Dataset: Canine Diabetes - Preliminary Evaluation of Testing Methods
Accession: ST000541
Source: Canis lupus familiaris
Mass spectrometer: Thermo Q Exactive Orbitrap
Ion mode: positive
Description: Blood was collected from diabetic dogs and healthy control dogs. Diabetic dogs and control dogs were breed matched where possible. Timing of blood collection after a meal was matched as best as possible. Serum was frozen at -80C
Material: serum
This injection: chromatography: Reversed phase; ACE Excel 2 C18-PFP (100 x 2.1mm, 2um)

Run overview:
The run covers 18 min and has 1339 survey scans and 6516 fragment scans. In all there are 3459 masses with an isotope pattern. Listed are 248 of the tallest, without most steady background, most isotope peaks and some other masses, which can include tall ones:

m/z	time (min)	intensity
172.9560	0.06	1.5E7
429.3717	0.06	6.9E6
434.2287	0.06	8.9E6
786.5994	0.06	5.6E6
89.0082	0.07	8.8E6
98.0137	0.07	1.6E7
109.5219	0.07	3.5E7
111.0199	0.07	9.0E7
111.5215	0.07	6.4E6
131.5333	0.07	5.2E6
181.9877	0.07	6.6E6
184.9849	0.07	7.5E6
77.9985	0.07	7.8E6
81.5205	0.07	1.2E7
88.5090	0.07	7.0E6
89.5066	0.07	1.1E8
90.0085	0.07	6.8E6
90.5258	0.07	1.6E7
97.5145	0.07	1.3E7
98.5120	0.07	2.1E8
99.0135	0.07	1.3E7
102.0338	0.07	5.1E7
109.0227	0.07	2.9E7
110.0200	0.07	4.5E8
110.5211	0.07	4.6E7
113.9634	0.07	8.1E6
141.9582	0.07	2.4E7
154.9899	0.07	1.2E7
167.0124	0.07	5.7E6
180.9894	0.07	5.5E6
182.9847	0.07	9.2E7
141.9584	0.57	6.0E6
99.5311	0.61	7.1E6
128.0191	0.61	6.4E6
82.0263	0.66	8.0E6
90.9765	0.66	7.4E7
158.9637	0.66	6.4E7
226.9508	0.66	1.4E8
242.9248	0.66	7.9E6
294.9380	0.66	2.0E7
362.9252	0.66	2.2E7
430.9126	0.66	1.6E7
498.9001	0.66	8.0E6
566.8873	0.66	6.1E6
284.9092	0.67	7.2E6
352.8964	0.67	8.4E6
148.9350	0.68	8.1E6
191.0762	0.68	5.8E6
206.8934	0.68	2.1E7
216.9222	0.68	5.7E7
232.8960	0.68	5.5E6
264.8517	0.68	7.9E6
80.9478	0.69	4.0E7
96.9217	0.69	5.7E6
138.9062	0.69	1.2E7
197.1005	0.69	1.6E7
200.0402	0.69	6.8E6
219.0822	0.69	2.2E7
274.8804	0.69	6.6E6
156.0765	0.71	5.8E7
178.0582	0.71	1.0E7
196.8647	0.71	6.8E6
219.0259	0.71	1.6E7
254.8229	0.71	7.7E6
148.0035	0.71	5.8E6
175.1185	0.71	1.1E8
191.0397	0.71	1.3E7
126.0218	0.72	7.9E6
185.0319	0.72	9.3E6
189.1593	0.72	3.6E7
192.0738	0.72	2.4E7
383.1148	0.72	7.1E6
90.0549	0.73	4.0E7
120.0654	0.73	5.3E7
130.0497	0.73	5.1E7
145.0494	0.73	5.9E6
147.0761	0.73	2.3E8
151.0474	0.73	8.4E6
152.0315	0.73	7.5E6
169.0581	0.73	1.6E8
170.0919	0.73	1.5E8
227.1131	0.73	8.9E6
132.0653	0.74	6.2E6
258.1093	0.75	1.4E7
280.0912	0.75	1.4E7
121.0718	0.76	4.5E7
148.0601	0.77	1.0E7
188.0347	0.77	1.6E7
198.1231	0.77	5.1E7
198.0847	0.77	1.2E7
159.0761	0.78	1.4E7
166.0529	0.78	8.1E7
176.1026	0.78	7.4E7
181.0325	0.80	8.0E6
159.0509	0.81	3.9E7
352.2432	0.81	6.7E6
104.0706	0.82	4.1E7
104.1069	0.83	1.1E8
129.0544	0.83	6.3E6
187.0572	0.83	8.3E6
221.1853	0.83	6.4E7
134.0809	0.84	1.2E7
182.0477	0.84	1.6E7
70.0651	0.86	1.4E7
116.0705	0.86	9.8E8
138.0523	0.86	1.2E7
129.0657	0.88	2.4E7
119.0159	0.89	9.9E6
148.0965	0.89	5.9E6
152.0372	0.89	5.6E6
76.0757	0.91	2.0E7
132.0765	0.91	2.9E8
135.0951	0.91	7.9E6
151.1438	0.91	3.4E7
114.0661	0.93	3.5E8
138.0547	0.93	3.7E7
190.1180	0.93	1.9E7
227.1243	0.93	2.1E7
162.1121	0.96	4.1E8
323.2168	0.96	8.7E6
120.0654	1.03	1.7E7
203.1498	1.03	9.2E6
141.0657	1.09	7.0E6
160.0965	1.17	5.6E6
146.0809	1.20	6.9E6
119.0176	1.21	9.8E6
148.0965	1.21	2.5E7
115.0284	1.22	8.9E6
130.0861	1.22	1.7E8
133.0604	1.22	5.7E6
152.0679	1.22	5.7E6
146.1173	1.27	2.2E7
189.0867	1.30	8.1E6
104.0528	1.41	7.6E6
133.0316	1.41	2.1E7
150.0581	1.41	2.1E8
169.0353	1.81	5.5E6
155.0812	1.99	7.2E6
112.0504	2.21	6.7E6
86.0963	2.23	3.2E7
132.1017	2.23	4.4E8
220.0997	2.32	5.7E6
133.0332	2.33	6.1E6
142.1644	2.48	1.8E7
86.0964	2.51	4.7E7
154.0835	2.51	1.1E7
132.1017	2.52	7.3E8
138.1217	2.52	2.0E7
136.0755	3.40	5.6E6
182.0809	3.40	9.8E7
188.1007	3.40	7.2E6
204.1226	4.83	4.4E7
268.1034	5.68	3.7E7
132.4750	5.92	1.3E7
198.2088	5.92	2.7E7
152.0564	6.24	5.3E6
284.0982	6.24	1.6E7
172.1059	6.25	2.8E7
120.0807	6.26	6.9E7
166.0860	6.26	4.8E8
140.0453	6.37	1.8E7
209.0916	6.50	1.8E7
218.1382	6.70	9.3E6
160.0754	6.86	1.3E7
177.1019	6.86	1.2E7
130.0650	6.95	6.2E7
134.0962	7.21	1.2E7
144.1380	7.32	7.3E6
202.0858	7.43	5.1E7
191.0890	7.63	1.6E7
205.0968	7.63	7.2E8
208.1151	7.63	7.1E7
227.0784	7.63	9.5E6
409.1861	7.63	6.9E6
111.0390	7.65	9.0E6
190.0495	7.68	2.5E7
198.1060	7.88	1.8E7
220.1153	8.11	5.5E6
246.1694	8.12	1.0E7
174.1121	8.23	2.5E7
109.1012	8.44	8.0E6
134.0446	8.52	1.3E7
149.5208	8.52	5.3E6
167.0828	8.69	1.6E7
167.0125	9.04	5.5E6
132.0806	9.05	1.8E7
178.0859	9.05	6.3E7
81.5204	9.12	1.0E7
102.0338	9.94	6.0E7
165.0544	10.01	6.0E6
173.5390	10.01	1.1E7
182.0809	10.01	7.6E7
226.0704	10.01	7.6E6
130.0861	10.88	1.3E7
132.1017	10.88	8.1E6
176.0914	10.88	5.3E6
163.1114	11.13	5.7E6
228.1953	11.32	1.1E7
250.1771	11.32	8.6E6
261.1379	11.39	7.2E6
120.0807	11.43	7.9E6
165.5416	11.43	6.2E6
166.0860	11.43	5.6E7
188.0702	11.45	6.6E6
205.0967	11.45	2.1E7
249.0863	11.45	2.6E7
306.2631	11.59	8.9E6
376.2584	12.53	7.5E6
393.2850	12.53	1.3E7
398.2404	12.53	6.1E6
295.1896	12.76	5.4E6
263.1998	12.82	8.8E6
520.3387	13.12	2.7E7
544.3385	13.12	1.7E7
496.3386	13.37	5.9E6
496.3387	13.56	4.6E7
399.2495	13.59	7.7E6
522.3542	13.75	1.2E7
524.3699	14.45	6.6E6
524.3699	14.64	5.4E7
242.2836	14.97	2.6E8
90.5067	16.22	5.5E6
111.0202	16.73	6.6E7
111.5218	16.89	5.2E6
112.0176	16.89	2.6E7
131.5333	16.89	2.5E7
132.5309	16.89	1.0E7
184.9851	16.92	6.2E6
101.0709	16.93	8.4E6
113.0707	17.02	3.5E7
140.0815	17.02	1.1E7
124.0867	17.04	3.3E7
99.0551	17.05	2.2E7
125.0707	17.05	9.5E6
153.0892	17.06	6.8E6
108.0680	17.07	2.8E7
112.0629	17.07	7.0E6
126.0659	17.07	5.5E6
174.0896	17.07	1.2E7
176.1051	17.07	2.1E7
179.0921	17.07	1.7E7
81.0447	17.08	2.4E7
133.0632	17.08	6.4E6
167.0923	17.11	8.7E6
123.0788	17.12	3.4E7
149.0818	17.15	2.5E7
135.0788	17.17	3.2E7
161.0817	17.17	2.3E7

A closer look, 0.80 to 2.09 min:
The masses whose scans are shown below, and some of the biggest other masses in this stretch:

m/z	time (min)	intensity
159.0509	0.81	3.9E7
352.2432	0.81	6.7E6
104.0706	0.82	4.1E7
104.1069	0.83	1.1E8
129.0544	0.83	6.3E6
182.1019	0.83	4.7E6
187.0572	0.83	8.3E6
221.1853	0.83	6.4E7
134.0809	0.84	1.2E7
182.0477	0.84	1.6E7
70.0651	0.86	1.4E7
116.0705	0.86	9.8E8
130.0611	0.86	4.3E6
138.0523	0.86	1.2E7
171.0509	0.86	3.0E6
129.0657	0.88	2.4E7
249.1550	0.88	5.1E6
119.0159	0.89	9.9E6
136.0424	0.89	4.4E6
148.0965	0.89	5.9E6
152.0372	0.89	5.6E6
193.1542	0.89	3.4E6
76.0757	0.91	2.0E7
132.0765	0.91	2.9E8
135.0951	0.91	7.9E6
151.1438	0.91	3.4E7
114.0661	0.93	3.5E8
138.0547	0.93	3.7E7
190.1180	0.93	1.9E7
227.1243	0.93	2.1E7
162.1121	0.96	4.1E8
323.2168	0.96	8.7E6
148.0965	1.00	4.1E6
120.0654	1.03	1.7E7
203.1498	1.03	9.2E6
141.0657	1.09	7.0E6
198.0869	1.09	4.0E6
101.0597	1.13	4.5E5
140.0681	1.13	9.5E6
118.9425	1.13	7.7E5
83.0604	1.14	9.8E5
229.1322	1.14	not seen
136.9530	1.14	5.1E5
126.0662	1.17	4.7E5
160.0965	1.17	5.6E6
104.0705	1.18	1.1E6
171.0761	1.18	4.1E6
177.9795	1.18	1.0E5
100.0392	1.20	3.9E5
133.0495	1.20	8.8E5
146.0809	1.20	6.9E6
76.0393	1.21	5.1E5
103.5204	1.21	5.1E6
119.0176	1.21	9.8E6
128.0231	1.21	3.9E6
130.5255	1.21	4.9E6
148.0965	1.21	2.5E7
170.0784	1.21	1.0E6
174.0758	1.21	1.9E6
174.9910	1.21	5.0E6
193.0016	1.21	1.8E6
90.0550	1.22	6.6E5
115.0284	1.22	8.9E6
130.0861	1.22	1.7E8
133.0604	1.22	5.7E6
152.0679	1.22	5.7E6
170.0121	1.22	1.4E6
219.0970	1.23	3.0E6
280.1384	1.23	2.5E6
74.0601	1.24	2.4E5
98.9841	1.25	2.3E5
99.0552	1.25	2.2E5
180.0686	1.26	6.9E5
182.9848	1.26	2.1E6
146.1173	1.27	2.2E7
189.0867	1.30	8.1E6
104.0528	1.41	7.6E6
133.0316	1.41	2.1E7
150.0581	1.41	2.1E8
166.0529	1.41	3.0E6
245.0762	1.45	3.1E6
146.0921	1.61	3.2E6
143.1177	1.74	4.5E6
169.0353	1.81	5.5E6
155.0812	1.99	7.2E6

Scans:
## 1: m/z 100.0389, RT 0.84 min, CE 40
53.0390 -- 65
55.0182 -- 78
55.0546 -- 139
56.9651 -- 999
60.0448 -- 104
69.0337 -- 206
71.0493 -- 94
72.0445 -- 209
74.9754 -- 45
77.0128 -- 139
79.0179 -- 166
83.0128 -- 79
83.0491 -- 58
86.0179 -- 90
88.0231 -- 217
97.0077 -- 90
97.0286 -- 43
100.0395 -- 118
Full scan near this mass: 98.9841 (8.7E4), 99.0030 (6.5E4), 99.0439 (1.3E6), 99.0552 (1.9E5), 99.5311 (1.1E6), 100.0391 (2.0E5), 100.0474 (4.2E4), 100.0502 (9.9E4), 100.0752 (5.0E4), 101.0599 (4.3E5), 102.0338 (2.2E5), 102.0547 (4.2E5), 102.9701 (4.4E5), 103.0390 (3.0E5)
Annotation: Best ion formula, uncertain: C4H6NO2+. Some main peaks are unassigned, so the spectrum may be mixed. The spectrum may be mixed.

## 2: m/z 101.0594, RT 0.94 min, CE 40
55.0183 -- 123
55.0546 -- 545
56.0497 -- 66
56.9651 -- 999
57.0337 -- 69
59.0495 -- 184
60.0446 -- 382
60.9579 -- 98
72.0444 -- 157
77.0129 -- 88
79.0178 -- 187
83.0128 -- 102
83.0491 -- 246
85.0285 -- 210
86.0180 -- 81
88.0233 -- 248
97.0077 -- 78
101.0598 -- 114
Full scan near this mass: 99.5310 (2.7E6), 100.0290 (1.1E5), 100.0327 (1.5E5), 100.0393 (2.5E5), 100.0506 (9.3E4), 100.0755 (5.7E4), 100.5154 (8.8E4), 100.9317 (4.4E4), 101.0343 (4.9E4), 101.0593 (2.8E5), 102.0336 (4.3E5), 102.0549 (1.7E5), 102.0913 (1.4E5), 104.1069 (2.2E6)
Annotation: Likely formula C5H8O2 ([M+H]+, ion C5H9O2+). Some main peaks are unassigned, so the spectrum may be mixed.

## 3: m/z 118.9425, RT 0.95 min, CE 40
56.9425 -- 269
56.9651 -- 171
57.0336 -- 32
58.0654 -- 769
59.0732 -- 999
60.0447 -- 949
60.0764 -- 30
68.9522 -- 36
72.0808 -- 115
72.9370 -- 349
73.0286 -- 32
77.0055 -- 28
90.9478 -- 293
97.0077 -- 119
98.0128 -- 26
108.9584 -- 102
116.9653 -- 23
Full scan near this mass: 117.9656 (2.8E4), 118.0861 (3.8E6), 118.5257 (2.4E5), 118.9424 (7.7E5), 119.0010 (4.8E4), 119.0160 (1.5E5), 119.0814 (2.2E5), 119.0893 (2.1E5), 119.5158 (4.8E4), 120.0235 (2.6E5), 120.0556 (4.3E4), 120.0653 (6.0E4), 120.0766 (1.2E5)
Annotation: Reads as iron adduct ion (FeCH3O3+). The spectrum may be mixed.

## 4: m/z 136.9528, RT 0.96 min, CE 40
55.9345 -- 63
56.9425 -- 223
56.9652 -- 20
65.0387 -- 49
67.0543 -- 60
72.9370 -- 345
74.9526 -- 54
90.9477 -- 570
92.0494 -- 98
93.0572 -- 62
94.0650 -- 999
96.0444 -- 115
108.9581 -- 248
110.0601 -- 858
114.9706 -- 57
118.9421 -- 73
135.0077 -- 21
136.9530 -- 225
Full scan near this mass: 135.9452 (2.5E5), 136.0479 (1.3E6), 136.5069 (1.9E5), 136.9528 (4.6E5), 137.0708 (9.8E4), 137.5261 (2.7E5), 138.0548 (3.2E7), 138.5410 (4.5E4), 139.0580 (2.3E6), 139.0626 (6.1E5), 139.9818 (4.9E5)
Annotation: Reads as iron adduct ion (FeCH5O4+). The spectrum may be mixed.

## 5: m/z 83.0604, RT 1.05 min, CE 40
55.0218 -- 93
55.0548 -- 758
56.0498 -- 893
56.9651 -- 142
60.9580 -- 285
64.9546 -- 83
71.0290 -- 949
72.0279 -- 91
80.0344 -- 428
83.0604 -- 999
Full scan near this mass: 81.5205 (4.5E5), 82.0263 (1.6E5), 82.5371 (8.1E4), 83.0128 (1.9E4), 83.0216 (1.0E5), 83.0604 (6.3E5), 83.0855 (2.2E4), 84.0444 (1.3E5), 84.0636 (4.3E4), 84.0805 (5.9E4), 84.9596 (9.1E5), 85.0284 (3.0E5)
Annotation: Ion formula C4H7N2+; adduct and structure open. A better scan would help confirm this.

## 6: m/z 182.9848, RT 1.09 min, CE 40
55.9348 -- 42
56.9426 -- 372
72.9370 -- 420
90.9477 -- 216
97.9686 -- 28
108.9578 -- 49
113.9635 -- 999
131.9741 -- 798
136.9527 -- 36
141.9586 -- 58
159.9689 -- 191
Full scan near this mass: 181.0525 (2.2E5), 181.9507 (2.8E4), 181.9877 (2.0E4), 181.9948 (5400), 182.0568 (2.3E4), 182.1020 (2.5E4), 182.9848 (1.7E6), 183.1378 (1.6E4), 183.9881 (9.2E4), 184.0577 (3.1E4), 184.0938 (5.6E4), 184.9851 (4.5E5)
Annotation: Likely inorganic or metal-containing ion.

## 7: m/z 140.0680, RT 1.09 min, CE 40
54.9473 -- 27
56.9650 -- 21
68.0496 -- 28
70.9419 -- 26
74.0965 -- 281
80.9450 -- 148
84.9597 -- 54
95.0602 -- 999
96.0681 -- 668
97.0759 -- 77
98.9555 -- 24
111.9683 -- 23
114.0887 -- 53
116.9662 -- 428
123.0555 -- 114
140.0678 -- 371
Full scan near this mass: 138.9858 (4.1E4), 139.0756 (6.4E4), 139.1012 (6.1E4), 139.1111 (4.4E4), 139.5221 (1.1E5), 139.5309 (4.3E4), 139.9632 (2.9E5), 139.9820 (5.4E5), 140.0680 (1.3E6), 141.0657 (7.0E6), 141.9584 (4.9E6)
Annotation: Ion formula C5H11NNaO2+; adduct and structure open. This ion alone may not settle the call. Some main peaks are unassigned, so the spectrum may be mixed.

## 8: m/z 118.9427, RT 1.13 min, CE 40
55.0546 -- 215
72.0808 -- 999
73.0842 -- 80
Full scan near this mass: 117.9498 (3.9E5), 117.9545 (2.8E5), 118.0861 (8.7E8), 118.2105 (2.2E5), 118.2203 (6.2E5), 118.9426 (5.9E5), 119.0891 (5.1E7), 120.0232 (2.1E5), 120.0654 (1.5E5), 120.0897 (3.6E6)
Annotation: Reads as iron adduct ion (FeCH3O3+). A better scan would help confirm this. The spectrum may be mixed.

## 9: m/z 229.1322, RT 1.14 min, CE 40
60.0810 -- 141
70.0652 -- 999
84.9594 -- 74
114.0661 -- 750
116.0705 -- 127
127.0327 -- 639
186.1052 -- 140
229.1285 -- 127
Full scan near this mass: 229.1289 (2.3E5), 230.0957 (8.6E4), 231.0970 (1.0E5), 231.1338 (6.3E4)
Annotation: No formula scored well. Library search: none.

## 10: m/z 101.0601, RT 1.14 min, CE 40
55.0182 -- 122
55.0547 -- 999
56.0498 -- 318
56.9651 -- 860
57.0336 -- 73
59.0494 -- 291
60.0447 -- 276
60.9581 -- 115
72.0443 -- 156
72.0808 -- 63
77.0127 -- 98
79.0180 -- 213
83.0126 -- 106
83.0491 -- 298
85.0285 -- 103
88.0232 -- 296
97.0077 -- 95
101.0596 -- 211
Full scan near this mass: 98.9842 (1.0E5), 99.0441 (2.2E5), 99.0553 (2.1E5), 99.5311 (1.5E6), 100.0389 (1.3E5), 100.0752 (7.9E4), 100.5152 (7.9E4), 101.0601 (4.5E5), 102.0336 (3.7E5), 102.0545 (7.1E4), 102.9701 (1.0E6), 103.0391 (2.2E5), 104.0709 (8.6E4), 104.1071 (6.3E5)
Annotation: Mass differences fit H2O to 83.0491, C2H2O to 59.0494, CH2O2 to 55.0547, C2H6O to 55.0182. No formula scored well. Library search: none.

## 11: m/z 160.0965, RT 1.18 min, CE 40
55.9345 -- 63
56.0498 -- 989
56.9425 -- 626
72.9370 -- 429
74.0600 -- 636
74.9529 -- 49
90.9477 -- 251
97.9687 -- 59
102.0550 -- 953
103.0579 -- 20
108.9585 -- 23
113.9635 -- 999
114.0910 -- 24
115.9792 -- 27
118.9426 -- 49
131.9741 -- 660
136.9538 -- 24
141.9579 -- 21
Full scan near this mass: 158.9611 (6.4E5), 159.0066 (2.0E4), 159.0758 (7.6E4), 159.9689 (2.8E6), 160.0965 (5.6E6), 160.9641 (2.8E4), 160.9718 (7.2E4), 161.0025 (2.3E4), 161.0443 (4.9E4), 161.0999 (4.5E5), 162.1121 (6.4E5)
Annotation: Ion formula C7H14NO3+; adduct and structure open. Some main peaks are unassigned, so the spectrum may be mixed.

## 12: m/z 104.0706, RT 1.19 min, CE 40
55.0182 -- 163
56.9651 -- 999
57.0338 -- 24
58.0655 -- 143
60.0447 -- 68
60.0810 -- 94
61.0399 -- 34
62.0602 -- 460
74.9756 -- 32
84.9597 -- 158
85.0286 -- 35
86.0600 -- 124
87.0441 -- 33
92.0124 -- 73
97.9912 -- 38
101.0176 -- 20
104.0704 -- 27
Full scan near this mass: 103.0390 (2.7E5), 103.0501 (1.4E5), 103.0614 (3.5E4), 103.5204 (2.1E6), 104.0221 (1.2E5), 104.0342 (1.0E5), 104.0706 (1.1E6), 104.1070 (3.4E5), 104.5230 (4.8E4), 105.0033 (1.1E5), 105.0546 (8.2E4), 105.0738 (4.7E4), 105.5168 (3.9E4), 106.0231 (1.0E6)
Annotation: Likely formula C4H9NO2 ([M+H]+, ion C4H10NO2+). The spectrum may be mixed.

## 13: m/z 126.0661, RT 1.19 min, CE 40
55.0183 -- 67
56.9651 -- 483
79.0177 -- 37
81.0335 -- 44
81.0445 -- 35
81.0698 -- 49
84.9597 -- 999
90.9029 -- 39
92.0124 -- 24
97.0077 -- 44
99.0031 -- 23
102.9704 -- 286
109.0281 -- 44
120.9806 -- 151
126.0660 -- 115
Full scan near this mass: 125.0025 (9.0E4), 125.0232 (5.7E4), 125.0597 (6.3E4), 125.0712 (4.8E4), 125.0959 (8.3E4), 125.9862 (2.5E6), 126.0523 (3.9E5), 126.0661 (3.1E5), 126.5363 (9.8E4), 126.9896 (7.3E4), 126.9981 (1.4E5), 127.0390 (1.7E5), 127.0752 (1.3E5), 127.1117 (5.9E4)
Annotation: Best ion formula, uncertain: C5H8N3O+. Some main peaks are unassigned, so the spectrum may be mixed. The spectrum may be mixed.

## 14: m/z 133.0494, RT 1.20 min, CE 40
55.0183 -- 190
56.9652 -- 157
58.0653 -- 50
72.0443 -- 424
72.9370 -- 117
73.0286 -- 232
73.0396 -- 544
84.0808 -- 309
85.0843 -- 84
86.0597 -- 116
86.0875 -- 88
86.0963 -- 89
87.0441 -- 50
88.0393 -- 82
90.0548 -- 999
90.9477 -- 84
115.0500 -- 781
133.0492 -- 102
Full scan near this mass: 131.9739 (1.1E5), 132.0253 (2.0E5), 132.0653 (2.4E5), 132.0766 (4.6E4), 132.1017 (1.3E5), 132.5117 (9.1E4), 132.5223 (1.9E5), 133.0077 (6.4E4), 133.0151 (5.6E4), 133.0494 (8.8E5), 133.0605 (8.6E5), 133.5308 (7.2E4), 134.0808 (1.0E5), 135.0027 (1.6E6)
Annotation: No formula scored well. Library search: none. The spectrum may be mixed.

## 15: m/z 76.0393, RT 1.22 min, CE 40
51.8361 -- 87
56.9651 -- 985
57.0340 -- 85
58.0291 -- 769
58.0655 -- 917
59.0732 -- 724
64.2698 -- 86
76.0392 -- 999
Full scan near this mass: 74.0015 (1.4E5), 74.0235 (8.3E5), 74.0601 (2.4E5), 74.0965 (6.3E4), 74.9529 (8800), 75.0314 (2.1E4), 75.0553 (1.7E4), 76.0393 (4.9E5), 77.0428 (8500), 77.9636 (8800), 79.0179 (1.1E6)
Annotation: Ion formula C2H6NO2+; adduct and structure open. Some main peaks are unassigned, so the spectrum may be mixed.

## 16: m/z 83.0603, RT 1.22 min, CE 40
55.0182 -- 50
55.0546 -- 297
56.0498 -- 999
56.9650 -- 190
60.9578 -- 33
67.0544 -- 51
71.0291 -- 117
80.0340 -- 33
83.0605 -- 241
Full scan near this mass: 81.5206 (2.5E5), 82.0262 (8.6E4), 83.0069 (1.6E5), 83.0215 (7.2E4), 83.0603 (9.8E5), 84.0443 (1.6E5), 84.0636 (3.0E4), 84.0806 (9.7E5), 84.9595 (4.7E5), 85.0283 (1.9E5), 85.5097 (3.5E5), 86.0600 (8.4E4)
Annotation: Likely formula C4H6N2 ([M+H]+, ion C4H7N2+).
Possible structures for C4H6N2 [M+H]+ (probability): Fomepizole, Cc1cn[nH]c1, p=29% | 4-methylimidazole, Cc1cnc[nH]1, p=6% | other, p=65%
Assigned peaks: 56.0498: C3H6N+ | 83.0605: C4H7N2+ (precursor)

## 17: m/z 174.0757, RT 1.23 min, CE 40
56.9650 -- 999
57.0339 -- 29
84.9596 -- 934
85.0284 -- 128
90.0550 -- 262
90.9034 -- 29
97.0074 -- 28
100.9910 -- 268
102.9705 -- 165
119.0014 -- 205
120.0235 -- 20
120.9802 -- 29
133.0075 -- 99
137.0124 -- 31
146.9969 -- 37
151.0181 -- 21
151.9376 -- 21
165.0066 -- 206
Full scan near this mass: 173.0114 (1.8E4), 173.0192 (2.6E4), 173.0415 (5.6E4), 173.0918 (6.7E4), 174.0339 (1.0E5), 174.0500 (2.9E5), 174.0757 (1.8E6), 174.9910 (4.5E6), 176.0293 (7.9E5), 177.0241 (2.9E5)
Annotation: Best ion formula, uncertain: C7H12NO4+. This ion alone may not settle the call. Some main peaks are unassigned, so the spectrum may be mixed.

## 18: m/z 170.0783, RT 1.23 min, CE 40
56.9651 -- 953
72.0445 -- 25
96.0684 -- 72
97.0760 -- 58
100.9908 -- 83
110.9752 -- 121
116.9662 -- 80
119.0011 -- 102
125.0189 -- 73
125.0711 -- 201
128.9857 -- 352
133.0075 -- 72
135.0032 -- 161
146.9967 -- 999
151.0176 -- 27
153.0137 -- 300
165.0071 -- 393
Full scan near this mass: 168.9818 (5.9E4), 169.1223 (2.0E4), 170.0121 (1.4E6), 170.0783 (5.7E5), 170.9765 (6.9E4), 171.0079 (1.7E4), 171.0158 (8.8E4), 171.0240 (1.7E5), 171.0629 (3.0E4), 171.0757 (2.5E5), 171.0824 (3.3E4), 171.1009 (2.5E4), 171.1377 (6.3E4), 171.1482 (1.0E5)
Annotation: Ion formula C6H13NNaO3+; adduct and structure open. This ion alone may not settle the call. Some main peaks are unassigned, so the spectrum may be mixed. The spectrum may be mixed.

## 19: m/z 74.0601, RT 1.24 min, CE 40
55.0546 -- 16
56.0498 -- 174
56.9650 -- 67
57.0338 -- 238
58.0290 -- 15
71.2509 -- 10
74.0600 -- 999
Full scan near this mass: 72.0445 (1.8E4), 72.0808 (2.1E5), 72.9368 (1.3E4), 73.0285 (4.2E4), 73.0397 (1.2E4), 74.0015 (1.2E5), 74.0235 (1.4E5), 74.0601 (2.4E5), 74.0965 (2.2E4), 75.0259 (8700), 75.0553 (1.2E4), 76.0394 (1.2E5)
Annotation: Ion formula C3H8NO+; adduct and structure open. May be an in-source fragment. The spectrum may be mixed.
Assigned peaks: 56.0498: C3H6N+ | 57.0338: C3H5O+ | 58.0290: C2H4NO+ | 74.0600: C3H8NO+ (precursor)

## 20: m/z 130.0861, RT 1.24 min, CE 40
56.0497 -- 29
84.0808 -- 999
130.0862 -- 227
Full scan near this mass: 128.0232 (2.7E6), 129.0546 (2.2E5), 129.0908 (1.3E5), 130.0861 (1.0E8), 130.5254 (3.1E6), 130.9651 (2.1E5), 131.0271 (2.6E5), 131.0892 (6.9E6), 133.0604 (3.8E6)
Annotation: Likely formula C6H11NO2 ([M+H]+, ion C6H12NO2+).
Possible structures for C6H11NO2 [M+H]+ (probability): Pipecolic acid, O=C(O)C1CCCCN1, p=27% | other, p=73%
Assigned peaks: 84.0808: C5H10N+ | 130.0862: C6H12NO2+ (precursor)

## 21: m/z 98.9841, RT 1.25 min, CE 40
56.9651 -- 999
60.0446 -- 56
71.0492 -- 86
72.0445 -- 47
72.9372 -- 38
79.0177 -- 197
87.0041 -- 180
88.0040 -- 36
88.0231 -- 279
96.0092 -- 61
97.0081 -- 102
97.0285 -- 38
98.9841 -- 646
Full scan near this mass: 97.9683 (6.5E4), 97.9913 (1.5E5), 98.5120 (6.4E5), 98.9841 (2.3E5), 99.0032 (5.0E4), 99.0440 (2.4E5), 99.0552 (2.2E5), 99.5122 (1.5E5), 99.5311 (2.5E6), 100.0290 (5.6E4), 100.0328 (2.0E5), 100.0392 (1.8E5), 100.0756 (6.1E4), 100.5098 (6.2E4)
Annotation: No formula scored well. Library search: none. The spectrum may be mixed.

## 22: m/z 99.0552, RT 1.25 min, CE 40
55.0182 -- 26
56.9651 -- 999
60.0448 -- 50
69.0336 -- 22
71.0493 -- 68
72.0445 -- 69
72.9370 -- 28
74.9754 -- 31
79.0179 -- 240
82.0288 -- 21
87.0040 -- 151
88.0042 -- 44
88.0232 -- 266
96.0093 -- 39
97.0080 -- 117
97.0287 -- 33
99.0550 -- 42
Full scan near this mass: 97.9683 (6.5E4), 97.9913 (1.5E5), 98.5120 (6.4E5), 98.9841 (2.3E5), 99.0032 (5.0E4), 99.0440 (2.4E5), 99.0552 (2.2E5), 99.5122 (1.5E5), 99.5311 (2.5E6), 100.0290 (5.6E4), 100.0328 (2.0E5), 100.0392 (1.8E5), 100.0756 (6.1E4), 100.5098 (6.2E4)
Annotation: Best ion formula, uncertain: C4H7N2O+. This spectrum alone may not be enough to confirm it. Some main peaks are unassigned, so the spectrum may be mixed. The spectrum may be mixed.

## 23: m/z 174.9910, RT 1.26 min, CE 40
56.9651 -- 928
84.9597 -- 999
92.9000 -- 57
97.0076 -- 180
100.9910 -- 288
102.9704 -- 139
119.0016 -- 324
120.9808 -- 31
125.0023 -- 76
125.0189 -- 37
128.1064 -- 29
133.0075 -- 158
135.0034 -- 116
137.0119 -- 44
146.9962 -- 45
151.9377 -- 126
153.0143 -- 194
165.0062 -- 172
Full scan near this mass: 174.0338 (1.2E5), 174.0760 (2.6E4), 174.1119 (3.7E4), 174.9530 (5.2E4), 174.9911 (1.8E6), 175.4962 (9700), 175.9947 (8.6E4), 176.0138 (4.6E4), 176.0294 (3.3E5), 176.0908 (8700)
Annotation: Reads as calcium adduct ion (CaC4H7O5+).

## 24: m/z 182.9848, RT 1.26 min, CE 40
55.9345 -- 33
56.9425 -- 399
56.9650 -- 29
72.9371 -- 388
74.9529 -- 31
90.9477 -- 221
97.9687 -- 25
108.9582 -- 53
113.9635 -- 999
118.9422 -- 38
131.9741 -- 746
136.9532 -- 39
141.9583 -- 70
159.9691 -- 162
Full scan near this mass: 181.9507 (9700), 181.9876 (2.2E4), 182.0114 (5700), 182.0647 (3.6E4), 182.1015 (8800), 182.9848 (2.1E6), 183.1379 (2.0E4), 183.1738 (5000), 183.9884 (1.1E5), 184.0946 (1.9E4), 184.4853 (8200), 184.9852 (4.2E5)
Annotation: Likely inorganic or metal-containing ion.

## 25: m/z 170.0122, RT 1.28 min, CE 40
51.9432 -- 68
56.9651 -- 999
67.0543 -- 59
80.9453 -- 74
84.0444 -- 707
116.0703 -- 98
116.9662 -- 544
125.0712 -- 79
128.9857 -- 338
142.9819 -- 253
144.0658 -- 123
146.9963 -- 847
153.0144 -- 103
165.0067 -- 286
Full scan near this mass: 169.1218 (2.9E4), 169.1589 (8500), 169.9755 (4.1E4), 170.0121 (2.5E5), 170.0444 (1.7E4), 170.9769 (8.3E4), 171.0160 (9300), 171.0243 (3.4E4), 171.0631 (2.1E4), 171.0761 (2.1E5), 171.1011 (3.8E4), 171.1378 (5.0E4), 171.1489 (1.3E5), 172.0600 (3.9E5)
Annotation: No formula scored well. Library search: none.

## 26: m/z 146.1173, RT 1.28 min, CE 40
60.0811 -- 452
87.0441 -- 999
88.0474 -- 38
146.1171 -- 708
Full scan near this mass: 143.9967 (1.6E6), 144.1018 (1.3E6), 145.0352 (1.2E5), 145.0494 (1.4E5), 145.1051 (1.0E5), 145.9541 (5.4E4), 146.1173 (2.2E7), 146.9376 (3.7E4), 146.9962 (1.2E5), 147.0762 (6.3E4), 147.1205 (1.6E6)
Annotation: Likely Acetylcholine, CC(=O)OCC[N+](C)(C)C (C7H16NO2, [M]+).
Possible structures for C7H16NO2 [M]+ (probability): Acetylcholine, CC(=O)OCC[N+](C)(C)C, p=71% | Deoxycarnitine, C[N+](C)(C)CCCC(=O)O, p=5% | other, p=24%
Assigned peaks: 60.0811: C3H10N+ protonated trimethylamine | 87.0441: C4H7O2+ from *CCOC(C)=O | 146.1171: C7H16NO2+ (precursor)

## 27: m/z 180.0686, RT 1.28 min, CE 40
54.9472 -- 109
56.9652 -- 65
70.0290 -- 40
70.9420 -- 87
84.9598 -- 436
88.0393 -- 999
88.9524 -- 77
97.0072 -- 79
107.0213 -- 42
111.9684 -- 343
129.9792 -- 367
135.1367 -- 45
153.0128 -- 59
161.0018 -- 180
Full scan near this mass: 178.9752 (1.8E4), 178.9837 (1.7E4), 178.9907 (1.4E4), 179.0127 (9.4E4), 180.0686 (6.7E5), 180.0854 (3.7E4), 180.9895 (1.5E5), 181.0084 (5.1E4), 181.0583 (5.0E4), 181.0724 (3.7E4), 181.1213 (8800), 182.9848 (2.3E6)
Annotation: Ion formula C6H14NO3S+; adduct and structure open. A better scan would help confirm this. Some main peaks are unassigned, so the spectrum may be mixed.

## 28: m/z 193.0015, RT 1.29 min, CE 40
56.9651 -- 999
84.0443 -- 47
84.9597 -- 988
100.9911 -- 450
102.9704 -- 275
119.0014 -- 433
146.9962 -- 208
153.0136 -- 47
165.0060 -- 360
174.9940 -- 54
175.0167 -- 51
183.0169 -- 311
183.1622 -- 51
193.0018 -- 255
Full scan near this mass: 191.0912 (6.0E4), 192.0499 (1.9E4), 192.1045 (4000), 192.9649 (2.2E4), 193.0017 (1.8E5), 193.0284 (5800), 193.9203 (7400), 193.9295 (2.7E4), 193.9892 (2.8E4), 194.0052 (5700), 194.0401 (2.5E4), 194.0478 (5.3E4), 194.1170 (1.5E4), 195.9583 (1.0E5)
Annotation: Reads as calcium adduct ion (CaC4H9O6+).

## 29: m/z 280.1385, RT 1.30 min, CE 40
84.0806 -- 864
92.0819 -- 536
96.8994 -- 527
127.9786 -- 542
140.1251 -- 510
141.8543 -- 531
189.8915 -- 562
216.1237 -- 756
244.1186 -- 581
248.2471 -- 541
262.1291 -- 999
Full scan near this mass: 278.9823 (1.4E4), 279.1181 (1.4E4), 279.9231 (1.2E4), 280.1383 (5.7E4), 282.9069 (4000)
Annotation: Best ion formula, uncertain: C11H22NO7+. Some main peaks are unassigned, so the spectrum may be mixed.

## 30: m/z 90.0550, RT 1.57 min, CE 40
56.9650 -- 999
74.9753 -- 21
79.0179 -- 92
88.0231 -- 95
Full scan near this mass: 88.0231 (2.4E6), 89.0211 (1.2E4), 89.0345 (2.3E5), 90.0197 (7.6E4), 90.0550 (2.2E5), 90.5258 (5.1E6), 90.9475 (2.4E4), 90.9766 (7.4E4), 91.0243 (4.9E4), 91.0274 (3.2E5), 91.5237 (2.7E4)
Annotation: Best ion formula, uncertain: C3H8NO2+. Some main peaks are unassigned, so the spectrum may be mixed. The spectrum may be mixed.

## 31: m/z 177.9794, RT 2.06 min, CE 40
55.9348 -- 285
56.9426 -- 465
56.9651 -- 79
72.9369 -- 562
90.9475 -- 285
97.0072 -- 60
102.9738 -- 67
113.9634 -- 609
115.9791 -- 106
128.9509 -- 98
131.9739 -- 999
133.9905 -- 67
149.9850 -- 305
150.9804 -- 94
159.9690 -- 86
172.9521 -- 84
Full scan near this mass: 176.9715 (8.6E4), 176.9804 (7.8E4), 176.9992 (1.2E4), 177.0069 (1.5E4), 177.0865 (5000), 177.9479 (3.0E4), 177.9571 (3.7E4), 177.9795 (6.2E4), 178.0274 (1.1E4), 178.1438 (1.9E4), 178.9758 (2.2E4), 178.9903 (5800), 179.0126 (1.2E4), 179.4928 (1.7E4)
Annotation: Likely inorganic or metal-containing ion. The spectrum may be mixed.

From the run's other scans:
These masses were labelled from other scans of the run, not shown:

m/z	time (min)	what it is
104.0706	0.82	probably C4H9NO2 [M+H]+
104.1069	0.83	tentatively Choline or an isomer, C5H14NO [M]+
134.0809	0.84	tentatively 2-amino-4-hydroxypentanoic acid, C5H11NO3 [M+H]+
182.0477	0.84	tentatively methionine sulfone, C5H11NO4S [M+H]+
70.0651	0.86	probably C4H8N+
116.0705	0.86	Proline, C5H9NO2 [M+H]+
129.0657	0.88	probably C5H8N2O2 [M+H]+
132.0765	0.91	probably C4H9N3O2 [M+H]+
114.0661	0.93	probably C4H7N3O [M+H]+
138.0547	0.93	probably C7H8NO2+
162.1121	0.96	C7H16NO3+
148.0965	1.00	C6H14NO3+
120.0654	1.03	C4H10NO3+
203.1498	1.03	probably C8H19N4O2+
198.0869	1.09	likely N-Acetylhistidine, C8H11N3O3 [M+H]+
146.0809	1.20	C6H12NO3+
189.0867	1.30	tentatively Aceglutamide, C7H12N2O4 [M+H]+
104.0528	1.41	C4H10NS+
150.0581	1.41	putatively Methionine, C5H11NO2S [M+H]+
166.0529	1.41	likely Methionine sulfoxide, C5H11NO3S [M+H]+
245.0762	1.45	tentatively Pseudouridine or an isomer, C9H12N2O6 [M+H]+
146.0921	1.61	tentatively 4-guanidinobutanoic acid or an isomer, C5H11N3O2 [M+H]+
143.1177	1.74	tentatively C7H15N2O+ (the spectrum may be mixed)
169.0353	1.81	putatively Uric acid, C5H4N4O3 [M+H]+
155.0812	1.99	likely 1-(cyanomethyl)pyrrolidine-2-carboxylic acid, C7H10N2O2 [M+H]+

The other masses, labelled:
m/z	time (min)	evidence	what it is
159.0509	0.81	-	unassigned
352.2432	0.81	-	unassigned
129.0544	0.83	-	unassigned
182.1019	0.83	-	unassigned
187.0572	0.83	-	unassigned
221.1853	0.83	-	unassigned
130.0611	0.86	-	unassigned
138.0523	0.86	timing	probably [M+Na]+ of the molecule that gives 116.0705 (Proline)
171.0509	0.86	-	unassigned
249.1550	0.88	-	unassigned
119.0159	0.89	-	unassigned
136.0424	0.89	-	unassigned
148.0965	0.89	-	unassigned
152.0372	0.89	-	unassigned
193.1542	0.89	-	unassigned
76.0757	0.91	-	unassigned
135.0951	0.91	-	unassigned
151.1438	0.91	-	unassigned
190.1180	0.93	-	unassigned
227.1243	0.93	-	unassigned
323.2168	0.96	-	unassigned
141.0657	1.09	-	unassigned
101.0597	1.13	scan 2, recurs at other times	probably C5H8O2 [M+H]+ (the spectrum may be mixed) (perhaps background, or a peak's tail)
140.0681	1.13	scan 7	probably C5H11NNaO2+ (the spectrum may be mixed)
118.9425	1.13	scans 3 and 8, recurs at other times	probably an iron adduct ion (perhaps background, or a peak's tail)
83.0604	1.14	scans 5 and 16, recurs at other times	probably C4H6N2 [M+H]+ (perhaps background, or a peak's tail)
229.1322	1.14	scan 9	unassigned
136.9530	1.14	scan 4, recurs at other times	probably an iron adduct ion (perhaps background, or a peak's tail)
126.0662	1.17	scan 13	tentatively C5H8N3O+ (the spectrum may be mixed)
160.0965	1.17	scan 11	probably C7H14NO3+ (the spectrum may be mixed)
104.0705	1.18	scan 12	probably C4H9NO2 [M+H]+ (the spectrum may be mixed)
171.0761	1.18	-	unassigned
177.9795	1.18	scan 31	probably an inorganic or metal-containing ion
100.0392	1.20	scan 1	tentatively C4H6NO2+ (the spectrum may be mixed)
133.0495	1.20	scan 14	unassigned
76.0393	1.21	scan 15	probably C2H6NO2+ (the spectrum may be mixed)
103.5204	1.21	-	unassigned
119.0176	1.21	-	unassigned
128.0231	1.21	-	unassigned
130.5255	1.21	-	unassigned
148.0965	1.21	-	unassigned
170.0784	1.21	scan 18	probably C6H13NNaO3+ (the spectrum may be mixed)
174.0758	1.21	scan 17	tentatively C7H12NO4+ (the spectrum may be mixed)
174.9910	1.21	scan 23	probably a calcium adduct ion
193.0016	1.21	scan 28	probably a calcium adduct ion
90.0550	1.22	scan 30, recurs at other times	tentatively C3H8NO2+ (the spectrum may be mixed) (perhaps background, or a peak's tail)
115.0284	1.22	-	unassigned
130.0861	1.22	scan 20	probably C6H11NO2 [M+H]+
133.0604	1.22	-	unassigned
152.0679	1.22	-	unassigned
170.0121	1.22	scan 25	unassigned
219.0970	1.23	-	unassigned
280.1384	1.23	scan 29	tentatively C11H22NO7+ (the spectrum may be mixed)
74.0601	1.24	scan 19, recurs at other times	C3H8NO+ (the spectrum may be mixed) (perhaps background, or a peak's tail)
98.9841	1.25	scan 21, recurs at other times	unassigned (perhaps background, or a peak's tail)
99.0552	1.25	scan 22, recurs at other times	tentatively C4H7N2O+ (the spectrum may be mixed) (perhaps background, or a peak's tail)
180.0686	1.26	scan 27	probably C6H14NO3S+ (the spectrum may be mixed)
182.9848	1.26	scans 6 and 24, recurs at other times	probably an inorganic or metal-containing ion (perhaps background, or a peak's tail)
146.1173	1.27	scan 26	likely Acetylcholine, C7H16NO2 [M]+
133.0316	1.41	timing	probably [M+H-NH3]+ of the molecule that gives 150.0581 (putatively Methionine)

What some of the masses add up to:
- At 0.86 min, 2 masses probably come from one molecule, Proline (C5H9NO2): 116.0705 [M+H]+ and 138.0523 [M+Na]+.
- At 1.41 min, 2 masses probably come from one molecule, putatively Methionine (C5H11NO2S): 150.0581 [M+H]+ and 133.0316 [M+H-NH3]+.